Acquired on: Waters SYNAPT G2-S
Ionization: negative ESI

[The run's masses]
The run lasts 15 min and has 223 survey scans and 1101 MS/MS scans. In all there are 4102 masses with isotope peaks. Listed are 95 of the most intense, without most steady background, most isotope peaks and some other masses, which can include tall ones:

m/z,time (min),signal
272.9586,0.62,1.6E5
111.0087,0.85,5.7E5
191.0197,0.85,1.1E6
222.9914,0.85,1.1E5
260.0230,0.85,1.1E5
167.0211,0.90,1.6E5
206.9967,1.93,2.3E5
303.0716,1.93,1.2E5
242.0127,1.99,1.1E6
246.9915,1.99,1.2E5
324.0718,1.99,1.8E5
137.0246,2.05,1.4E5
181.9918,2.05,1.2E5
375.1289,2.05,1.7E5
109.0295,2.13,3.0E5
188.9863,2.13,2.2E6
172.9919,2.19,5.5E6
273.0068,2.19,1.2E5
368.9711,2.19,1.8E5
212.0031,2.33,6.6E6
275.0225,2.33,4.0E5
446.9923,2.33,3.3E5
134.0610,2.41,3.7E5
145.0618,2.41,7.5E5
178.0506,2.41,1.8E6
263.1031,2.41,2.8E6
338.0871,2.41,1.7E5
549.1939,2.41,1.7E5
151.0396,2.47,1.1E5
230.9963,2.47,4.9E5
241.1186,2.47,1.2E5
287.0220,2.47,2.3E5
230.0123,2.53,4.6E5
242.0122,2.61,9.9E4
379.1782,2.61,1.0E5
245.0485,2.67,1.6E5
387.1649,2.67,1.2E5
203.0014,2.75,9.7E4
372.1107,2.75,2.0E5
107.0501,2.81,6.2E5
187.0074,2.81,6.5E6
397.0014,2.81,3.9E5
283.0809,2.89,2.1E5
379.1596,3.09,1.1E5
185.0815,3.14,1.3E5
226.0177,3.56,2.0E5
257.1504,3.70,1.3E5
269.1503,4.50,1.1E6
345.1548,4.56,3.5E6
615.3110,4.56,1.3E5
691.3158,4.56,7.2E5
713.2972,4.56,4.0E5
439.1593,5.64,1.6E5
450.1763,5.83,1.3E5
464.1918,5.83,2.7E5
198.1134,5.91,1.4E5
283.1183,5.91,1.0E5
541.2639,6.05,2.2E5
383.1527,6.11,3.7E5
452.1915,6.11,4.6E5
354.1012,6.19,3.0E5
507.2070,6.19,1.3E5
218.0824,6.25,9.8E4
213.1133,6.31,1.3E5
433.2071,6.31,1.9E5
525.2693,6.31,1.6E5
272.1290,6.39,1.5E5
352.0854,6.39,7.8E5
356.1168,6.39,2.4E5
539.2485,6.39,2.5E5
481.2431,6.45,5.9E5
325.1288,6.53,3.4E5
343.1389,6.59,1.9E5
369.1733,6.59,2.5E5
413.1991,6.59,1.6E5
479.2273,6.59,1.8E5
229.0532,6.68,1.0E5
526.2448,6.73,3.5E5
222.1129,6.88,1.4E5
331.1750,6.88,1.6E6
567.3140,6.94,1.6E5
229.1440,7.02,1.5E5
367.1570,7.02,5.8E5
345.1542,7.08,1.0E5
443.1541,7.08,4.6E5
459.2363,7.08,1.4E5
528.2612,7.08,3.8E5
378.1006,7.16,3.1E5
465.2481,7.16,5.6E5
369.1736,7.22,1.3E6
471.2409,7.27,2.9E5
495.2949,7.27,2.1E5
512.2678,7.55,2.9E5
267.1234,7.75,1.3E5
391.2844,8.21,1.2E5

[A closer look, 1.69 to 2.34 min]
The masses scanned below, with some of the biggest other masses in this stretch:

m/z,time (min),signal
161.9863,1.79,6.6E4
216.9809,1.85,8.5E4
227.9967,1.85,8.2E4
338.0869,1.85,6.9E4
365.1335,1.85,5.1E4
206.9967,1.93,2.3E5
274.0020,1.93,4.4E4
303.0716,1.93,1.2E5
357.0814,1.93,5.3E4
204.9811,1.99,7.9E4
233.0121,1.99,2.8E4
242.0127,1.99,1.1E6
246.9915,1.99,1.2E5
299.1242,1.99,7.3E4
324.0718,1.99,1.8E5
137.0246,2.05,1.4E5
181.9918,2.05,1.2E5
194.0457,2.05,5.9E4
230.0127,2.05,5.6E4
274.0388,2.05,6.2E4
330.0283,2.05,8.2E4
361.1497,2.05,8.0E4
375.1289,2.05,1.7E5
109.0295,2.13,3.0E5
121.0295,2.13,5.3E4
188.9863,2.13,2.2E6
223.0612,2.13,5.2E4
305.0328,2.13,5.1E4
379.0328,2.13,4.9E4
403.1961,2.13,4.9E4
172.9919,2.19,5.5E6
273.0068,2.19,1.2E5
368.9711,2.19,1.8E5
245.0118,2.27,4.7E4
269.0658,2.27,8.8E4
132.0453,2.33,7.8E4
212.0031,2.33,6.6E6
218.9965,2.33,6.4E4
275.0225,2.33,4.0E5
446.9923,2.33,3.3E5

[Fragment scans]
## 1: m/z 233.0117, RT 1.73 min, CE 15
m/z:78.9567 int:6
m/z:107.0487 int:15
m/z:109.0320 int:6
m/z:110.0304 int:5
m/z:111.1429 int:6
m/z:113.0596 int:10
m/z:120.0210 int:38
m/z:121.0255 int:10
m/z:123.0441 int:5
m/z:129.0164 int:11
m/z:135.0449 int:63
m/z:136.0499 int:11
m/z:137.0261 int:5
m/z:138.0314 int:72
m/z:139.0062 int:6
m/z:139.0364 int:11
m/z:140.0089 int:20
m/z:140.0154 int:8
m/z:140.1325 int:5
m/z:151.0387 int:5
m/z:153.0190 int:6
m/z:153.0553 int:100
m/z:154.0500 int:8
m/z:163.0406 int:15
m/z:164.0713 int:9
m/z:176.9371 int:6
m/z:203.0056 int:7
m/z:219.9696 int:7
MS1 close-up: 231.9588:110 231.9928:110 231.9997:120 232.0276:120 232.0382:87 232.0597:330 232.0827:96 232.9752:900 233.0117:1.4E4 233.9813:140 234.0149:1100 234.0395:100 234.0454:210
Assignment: The ion is C8H9O6S-. (p = 0.98).
Peak formulas, by exact mass: m/z 113.0596 C6H9O2-; m/z 123.0441 C7H7O2-; m/z 135.0449 C8H7O2- (loss of H2O4S); m/z 153.0190 C7H5O4- (loss of CH4O2S); m/z 153.0553 C8H9O3- (loss of SO3)

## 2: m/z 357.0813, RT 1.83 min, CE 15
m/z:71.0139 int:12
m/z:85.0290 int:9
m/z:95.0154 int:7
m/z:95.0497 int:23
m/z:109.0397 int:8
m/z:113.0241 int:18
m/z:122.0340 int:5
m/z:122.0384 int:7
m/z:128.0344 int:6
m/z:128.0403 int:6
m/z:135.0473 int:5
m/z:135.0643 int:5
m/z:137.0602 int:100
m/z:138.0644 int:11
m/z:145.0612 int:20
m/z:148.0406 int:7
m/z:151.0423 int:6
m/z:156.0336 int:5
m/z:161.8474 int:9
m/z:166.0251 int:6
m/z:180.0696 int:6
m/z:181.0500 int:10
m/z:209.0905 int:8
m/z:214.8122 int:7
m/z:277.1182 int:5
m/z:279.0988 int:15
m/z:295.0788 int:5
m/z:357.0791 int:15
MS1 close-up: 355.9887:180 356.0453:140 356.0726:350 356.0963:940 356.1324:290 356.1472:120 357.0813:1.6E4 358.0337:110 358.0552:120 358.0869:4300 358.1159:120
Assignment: Tentative composition C15H17O10-. (p = 0.54).
Peak formulas, by exact mass: m/z 71.0139 C3H3O2-; m/z 85.0290 C4H5O2-; m/z 95.0154 C5H3O2-; m/z 95.0497 C6H7O-; m/z 113.0241 C5H5O3-; m/z 137.0602 C8H9O2-; m/z 181.0500 C9H9O4-; m/z 357.0791 C15H17O10- (precursor)

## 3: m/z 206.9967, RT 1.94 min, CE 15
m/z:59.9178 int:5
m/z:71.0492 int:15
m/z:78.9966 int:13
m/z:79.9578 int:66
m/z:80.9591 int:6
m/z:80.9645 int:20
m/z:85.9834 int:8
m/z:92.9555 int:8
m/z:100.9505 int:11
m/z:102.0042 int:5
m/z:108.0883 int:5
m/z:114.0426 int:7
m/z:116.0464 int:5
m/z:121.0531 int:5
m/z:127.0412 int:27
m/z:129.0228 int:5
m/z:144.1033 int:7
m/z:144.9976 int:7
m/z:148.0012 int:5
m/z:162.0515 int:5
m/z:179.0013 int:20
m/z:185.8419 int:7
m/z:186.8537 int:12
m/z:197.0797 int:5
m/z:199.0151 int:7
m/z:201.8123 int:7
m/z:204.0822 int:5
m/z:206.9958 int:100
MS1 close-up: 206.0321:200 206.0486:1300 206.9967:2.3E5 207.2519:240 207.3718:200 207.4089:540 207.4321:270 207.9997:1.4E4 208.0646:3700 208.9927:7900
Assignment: Tentative composition C6H7O6S-. (p = 0.87).
Structure candidates for C6H8O6S [M-H]-, most likely first: furaneol sulfate, CC1=C(OS(=O)(=O)O)C(=O)C(C)O1, p=0.13; 4.5-Dimethyl-3-hydroxy-2,5-dihydrofuran-2-one sulfate, CC1=C(OS(=O)(=O)O)C(=O)OC1C, p=0.04; other, p=0.83
Peak formulas, by exact mass: m/z 71.0492 C4H7O-; m/z 80.9645 HO3S-; m/z 127.0412 C6H7O3- (loss of SO3); m/z 144.9976 C5H5O3S- (loss of CH2O3); m/z 179.0013 C5H7O5S- (loss of CO); m/z 206.9958 C6H7O6S- (precursor)

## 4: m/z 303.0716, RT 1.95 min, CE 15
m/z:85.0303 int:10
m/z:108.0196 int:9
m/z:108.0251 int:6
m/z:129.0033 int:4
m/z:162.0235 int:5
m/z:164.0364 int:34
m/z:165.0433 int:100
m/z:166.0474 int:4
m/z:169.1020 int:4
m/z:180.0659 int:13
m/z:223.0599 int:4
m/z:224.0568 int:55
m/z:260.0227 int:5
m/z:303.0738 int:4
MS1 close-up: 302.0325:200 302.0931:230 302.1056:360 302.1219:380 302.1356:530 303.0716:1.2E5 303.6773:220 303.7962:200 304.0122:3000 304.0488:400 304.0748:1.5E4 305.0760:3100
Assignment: Tentative composition C12H15O9-. A better scan would help confirm this. Much of the strong signal is not assigned to this ion.

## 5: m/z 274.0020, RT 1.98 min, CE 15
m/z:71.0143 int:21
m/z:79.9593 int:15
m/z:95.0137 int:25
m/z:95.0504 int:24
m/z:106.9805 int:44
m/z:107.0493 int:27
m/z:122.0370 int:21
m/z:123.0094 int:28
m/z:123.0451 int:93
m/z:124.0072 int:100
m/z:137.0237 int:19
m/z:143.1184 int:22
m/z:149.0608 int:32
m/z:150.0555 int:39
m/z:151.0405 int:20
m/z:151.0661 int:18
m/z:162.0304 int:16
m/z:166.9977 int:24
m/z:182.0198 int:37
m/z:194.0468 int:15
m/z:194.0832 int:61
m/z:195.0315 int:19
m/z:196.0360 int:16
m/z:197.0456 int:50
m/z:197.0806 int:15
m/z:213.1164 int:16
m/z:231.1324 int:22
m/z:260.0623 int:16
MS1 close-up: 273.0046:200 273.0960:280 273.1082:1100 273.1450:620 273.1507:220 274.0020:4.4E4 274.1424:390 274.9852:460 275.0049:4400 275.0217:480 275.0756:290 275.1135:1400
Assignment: Tentative composition C9H8NO7S-. A better scan would help confirm this.

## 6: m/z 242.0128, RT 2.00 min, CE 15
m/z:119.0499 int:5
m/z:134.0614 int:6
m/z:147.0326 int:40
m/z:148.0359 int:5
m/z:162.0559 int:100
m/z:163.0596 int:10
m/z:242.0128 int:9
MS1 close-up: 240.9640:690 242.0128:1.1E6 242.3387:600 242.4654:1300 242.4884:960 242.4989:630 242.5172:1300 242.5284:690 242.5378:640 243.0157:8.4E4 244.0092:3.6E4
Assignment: Ion C9H8NO5S-, likely [M-H]- of C9H9NO5S; structure open. (p = 0.98). Likely class: Organic sulfuric acids and derivatives.
Structure candidates for C9H9NO5S [M-H]-, most likely first: CC1C(=O)Nc2ccc(OS(=O)(=O)O)cc21 (in silico), p=0.13; 1-methyl-5,6-dioxo-2,3-dihydroindole-2-sulfonic acid, CN1C2=CC(=O)C(=O)C=C2CC1S(=O)(=O)O, p=0.07; other, p=0.80
Peak formulas, by exact mass: m/z 119.0499 C8H7O-; m/z 134.0614 C8H8NO-; m/z 162.0559 C9H8NO2- (loss of SO3); m/z 242.0128 C9H8NO5S- (precursor)

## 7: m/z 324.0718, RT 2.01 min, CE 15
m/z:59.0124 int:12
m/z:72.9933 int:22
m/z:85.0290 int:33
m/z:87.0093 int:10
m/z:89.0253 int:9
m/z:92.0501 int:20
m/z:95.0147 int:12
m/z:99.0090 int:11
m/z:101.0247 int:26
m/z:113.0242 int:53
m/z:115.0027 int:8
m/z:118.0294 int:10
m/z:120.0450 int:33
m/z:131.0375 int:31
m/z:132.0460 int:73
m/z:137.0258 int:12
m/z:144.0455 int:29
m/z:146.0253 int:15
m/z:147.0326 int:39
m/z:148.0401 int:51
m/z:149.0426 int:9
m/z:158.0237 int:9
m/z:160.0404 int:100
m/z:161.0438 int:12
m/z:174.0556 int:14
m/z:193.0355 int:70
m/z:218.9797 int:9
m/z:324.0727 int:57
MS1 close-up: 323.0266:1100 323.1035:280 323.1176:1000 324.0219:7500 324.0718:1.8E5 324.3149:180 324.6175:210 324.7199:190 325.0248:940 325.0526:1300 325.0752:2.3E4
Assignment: Ion C14H14NO8-, likely [M-H]- of C14H15NO8; structure open. (p = 0.99).
Peak formulas, by exact mass: m/z 72.9933 C2HO3-; m/z 85.0290 C4H5O2-; m/z 87.0093 C3H3O3-; m/z 89.0253 C3H5O3-; m/z 92.0501 C6H6N-; m/z 95.0147 C5H3O2-; m/z 99.0090 C4H3O3-; m/z 101.0247 C4H5O3-; m/z 113.0242 C5H5O3-; m/z 115.0027 C4H3O4-; m/z 118.0294 C7H4NO-; m/z 120.0450 C7H6NO-; m/z 132.0460 C8H6NO-; m/z 137.0258 C7H5O3-; m/z 144.0455 C9H6NO-; m/z 148.0401 C8H6NO2-; m/z 160.0404 C9H6NO2-; m/z 174.0556 C10H8NO2-; m/z 193.0355 C6H9O7-; m/z 324.0727 C14H14NO8- (precursor)

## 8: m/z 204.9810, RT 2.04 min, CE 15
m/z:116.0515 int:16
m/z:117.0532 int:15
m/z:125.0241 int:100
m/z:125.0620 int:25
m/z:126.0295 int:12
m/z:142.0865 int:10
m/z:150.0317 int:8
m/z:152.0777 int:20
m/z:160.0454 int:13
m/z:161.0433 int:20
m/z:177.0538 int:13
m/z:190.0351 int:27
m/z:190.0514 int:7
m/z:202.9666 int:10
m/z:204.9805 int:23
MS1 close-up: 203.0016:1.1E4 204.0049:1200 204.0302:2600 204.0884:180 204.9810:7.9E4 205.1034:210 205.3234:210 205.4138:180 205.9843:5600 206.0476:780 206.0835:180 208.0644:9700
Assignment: Tentative composition C6H5O6S-. Much of the strong signal is not assigned to this ion.

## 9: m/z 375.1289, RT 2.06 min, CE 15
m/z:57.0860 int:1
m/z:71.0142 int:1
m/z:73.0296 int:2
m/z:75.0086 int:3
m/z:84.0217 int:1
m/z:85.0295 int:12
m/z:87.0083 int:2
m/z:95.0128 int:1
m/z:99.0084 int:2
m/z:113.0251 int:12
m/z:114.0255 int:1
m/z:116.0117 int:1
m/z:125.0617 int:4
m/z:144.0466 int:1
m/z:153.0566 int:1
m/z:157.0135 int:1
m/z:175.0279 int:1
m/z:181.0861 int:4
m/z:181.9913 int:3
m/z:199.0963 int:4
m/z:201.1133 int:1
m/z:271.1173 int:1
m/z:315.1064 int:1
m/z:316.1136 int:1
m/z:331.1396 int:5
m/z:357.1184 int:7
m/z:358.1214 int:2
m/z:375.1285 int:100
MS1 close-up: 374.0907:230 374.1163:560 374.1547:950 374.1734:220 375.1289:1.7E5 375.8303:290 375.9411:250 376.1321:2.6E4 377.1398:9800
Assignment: Ion C16H23O10-, likely [M-H]- of C16H24O10; structure open. (p = 0.97).
Peak formulas, by exact mass: m/z 71.0142 C3H3O2-; m/z 73.0296 C3H5O2-; m/z 75.0086 C2H3O3-; m/z 85.0295 C4H5O2-; m/z 87.0083 C3H3O3-; m/z 95.0128 C5H3O2-; m/z 99.0084 C4H3O3-; m/z 113.0251 C5H5O3-; m/z 125.0617 C7H9O2-; m/z 153.0566 C8H9O3-; m/z 157.0135 C6H5O5-; m/z 181.0861 C10H13O3-; m/z 199.0963 C10H15O4-; m/z 201.1133 C10H17O4-; m/z 271.1173 C13H19O6-; m/z 315.1064 C14H19O8- (loss of C2H4O2); m/z 331.1396 C15H23O8- (loss of CO2); m/z 357.1184 C16H21O9- (loss of H2O); m/z 375.1285 C16H23O10- (precursor)

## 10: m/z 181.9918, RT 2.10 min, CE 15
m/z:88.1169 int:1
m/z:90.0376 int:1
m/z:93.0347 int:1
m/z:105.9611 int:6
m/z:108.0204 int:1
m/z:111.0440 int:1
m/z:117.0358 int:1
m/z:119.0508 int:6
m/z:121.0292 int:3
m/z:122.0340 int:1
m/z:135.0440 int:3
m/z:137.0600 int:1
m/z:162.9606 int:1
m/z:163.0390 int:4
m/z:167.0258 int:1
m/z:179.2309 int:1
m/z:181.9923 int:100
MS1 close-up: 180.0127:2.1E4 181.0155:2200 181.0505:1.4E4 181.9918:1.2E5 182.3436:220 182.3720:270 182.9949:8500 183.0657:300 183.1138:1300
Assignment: Tentative composition C7H4NO3S-.

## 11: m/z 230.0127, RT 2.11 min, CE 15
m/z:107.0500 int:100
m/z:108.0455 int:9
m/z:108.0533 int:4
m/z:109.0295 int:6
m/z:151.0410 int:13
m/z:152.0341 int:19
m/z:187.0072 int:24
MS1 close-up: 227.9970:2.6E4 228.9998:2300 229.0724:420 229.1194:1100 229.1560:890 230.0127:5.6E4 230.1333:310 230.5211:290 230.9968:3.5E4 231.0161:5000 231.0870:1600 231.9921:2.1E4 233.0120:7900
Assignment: Ion C8H8NO5S-, likely [M-H]- of C8H9NO5S; structure open. (p = 0.96).
Structure candidates for C8H9NO5S [M-H]-, most likely first: NC(=O)Cc1cccc(OS(=O)(=O)O)c1 (in silico), p=0.18; other, p=0.82
Peak formulas, by exact mass: m/z 107.0500 C7H7O-; m/z 108.0455 C6H6NO-; m/z 109.0295 C6H5O2-; m/z 151.0410 C8H7O3- (loss of HNO2S); m/z 152.0341 C7H6NO3- (loss of CH2O2S); m/z 187.0072 C7H7O4S- (loss of HNCO)

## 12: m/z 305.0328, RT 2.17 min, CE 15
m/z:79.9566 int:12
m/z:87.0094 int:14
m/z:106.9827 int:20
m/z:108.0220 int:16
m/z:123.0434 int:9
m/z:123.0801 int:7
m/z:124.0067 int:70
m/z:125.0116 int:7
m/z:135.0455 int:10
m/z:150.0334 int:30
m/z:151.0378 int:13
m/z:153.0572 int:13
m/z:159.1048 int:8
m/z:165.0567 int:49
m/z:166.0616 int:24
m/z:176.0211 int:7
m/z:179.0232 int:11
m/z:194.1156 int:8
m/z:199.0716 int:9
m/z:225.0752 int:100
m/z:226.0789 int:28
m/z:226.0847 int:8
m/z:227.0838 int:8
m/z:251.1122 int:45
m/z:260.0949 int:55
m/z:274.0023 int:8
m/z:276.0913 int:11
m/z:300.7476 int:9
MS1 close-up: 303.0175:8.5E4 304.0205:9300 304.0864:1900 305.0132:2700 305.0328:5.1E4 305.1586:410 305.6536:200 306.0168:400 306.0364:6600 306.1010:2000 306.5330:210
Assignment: The ion is C11H13O8S-. A better scan would help confirm this.

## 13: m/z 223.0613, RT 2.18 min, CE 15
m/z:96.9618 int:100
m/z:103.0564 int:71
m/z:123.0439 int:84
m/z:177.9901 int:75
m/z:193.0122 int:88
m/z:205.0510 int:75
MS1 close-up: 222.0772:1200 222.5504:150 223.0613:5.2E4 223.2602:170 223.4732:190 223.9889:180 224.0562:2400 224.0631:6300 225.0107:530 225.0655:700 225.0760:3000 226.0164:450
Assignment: Tentative composition C11H11O5-.

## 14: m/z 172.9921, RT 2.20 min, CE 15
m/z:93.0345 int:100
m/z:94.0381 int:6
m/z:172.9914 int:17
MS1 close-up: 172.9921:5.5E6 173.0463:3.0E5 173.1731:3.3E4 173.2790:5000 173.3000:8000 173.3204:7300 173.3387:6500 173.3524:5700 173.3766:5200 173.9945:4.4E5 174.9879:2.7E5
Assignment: Best structure, with high confidence: Phenylsulfate, O=S(=O)(O)Oc1ccccc1 (C6H6O4S, [M-H]-). (p = 0.94).
Structure candidates for C6H6O4S [M-H]-, most likely first: Phenylsulfate, O=S(=O)(O)Oc1ccccc1, p=0.94; other, p=0.06
Peak formulas, by exact mass: m/z 93.0345 C6H5O- (piece *Oc1ccccc1); m/z 172.9914 C6H5O4S- (precursor)

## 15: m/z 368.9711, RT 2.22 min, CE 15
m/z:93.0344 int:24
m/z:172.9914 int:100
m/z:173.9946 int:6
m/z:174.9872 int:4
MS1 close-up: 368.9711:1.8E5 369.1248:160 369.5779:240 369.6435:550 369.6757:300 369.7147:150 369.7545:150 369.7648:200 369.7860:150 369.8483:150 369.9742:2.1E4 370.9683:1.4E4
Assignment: Comes out with scan 14, and the two masses fit one molecule, C6H6O4S, as [M-H]- there and [2M+Na-2H]- here. From this scan alone: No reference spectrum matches. Tentative formulas, best first: C9H11N2O8P2S- 0.11; C9H9N2O10S2- 0.10.

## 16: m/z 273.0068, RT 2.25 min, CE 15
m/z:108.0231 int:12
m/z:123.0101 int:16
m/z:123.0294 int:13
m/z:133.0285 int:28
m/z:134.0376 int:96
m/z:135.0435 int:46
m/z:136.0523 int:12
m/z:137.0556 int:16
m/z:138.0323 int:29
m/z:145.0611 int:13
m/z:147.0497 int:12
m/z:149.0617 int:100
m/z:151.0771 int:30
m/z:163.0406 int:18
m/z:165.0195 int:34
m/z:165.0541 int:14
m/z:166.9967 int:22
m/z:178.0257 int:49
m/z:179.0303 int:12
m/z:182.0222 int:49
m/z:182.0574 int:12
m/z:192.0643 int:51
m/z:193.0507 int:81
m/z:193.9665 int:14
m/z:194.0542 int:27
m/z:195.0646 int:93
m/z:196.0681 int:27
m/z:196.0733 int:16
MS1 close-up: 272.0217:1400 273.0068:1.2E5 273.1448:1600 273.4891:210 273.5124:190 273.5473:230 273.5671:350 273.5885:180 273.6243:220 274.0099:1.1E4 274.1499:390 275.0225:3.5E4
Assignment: Ion C10H9O7S-, likely [M-H]- of C10H10O7S; structure open.

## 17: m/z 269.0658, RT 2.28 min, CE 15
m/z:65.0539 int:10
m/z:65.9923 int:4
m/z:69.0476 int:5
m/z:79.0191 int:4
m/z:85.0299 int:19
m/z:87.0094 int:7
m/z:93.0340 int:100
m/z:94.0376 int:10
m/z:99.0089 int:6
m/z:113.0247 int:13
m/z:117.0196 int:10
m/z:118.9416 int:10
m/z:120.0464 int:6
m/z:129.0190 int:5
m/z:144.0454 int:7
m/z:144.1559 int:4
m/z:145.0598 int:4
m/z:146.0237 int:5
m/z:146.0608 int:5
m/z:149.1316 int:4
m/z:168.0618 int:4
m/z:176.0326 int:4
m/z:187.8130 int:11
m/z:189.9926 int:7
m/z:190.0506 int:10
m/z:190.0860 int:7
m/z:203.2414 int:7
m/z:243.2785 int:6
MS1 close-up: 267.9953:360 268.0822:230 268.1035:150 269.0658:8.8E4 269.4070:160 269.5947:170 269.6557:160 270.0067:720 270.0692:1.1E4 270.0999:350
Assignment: Tentative composition C12H13O7-. (p = 0.57).
Peak formulas, by exact mass: m/z 79.0191 C5H3O-; m/z 85.0299 C4H5O2-; m/z 87.0094 C3H3O3-; m/z 93.0340 C6H5O-; m/z 99.0089 C4H3O3-; m/z 113.0247 C5H5O3-; m/z 117.0196 C4H5O4-; m/z 129.0190 C5H5O4-

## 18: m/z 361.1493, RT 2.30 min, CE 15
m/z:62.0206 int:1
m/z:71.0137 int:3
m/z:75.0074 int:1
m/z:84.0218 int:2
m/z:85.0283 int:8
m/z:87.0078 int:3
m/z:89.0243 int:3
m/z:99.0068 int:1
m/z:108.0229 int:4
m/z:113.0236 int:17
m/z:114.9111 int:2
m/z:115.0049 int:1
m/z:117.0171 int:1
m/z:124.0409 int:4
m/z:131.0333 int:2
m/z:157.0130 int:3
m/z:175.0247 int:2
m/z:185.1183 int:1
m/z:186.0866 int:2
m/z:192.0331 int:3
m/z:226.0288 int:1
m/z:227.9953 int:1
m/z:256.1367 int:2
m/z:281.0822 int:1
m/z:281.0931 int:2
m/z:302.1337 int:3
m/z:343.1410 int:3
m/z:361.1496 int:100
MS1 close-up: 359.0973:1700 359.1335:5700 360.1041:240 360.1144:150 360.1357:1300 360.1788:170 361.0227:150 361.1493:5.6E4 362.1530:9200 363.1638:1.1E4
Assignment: Ion C16H25O9-, likely [M-H]- of C16H26O9; structure open. (p = 0.74).
Peak formulas, by exact mass: m/z 71.0137 C3H3O2-; m/z 85.0283 C4H5O2-; m/z 87.0078 C3H3O3-; m/z 89.0243 C3H5O3-; m/z 113.0236 C5H5O3-; m/z 115.0049 C4H3O4-; m/z 157.0130 C6H5O5-; m/z 175.0247 C6H7O6-; m/z 185.1183 C10H17O3-; m/z 343.1410 C16H23O8- (loss of H2O); m/z 361.1496 C16H25O9- (precursor)

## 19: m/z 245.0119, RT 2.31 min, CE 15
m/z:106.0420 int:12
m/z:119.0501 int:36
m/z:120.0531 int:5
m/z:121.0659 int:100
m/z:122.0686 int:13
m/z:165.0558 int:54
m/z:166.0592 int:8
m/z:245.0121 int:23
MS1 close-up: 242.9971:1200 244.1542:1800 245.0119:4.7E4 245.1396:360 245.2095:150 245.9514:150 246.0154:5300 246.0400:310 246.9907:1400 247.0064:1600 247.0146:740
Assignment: [M-H]- of C9H10O6S, probably 3-(3-Hydroxyphenyl)propionic acid sulfate, O=C(O)CCc1cccc(OS(=O)(=O)O)c1. (p = 0.81).
Structure candidates for C9H10O6S [M-H]-, most likely first: 3-(3-Hydroxyphenyl)propionic acid sulfate, O=C(O)CCc1cccc(OS(=O)(=O)O)c1, p=0.81; other, p=0.19
Peak formulas, by exact mass: m/z 119.0501 C8H7O-; m/z 121.0659 C8H9O-; m/z 165.0558 C9H9O3- (piece *Oc1cccc(CCC(=O)O)c1); m/z 245.0121 C9H9O6S- (precursor)

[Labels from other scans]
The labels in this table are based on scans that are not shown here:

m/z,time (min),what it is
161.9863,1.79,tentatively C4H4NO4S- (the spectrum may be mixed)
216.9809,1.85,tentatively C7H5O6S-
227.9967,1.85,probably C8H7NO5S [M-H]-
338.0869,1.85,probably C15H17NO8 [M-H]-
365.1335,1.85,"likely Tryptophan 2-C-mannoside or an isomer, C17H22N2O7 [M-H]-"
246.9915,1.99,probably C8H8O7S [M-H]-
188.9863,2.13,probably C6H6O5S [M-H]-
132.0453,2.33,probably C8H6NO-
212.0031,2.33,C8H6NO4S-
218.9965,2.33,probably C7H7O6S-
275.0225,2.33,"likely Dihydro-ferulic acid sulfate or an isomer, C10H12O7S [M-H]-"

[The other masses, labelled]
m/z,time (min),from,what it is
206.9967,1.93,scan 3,tentatively C6H7O6S-
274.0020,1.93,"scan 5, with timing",probably [M+HCOO]- of the molecule that gives 227.9967 (C8H7NO5S)
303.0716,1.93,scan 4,tentatively C12H15O9- (the spectrum may be mixed)
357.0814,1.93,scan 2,tentatively C15H17O10-
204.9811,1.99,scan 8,tentatively C6H5O6S- (the spectrum may be mixed)
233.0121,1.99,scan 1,C8H9O6S-
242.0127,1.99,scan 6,probably C9H9NO5S [M-H]-
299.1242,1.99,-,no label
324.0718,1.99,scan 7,probably C14H15NO8 [M-H]-
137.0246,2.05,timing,probably an in-source fragment of the molecule that gives 324.0718 (C14H15NO8)
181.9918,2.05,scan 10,tentatively C7H4NO3S-
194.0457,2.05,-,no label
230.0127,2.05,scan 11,probably C8H9NO5S [M-H]-
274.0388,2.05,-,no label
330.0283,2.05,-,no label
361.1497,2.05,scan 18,probably C16H26O9 [M-H]-
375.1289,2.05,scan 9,probably C16H24O10 [M-H]-
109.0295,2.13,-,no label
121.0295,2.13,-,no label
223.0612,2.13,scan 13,tentatively C11H11O5-
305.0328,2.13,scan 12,probably C11H13O8S-
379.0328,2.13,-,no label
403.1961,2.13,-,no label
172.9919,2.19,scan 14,"Phenylsulfate, C6H6O4S [M-H]-"
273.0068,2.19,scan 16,probably C10H10O7S [M-H]-
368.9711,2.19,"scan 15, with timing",probably [2M+Na-2H]- of the molecule that gives 172.9919 (Phenylsulfate)
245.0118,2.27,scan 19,"likely 3-(3-Hydroxyphenyl)propionic acid sulfate, C9H10O6S [M-H]-"
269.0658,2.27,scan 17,tentatively C12H13O7-
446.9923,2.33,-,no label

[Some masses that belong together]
- At 1.85 min, 2 masses probably come from one molecule, C8H7NO5S: 227.9967 [M-H]- and 274.0020 [M+HCOO]-.
- At 1.99 min, 2 masses probably come from one molecule, C14H15NO8: 324.0718 [M-H]- and 137.0246 fragment.
- At 2.19 min, 2 masses probably come from one molecule, Phenylsulfate (C6H6O4S): 172.9919 [M-H]- and 368.9711 [2M+Na-2H]-.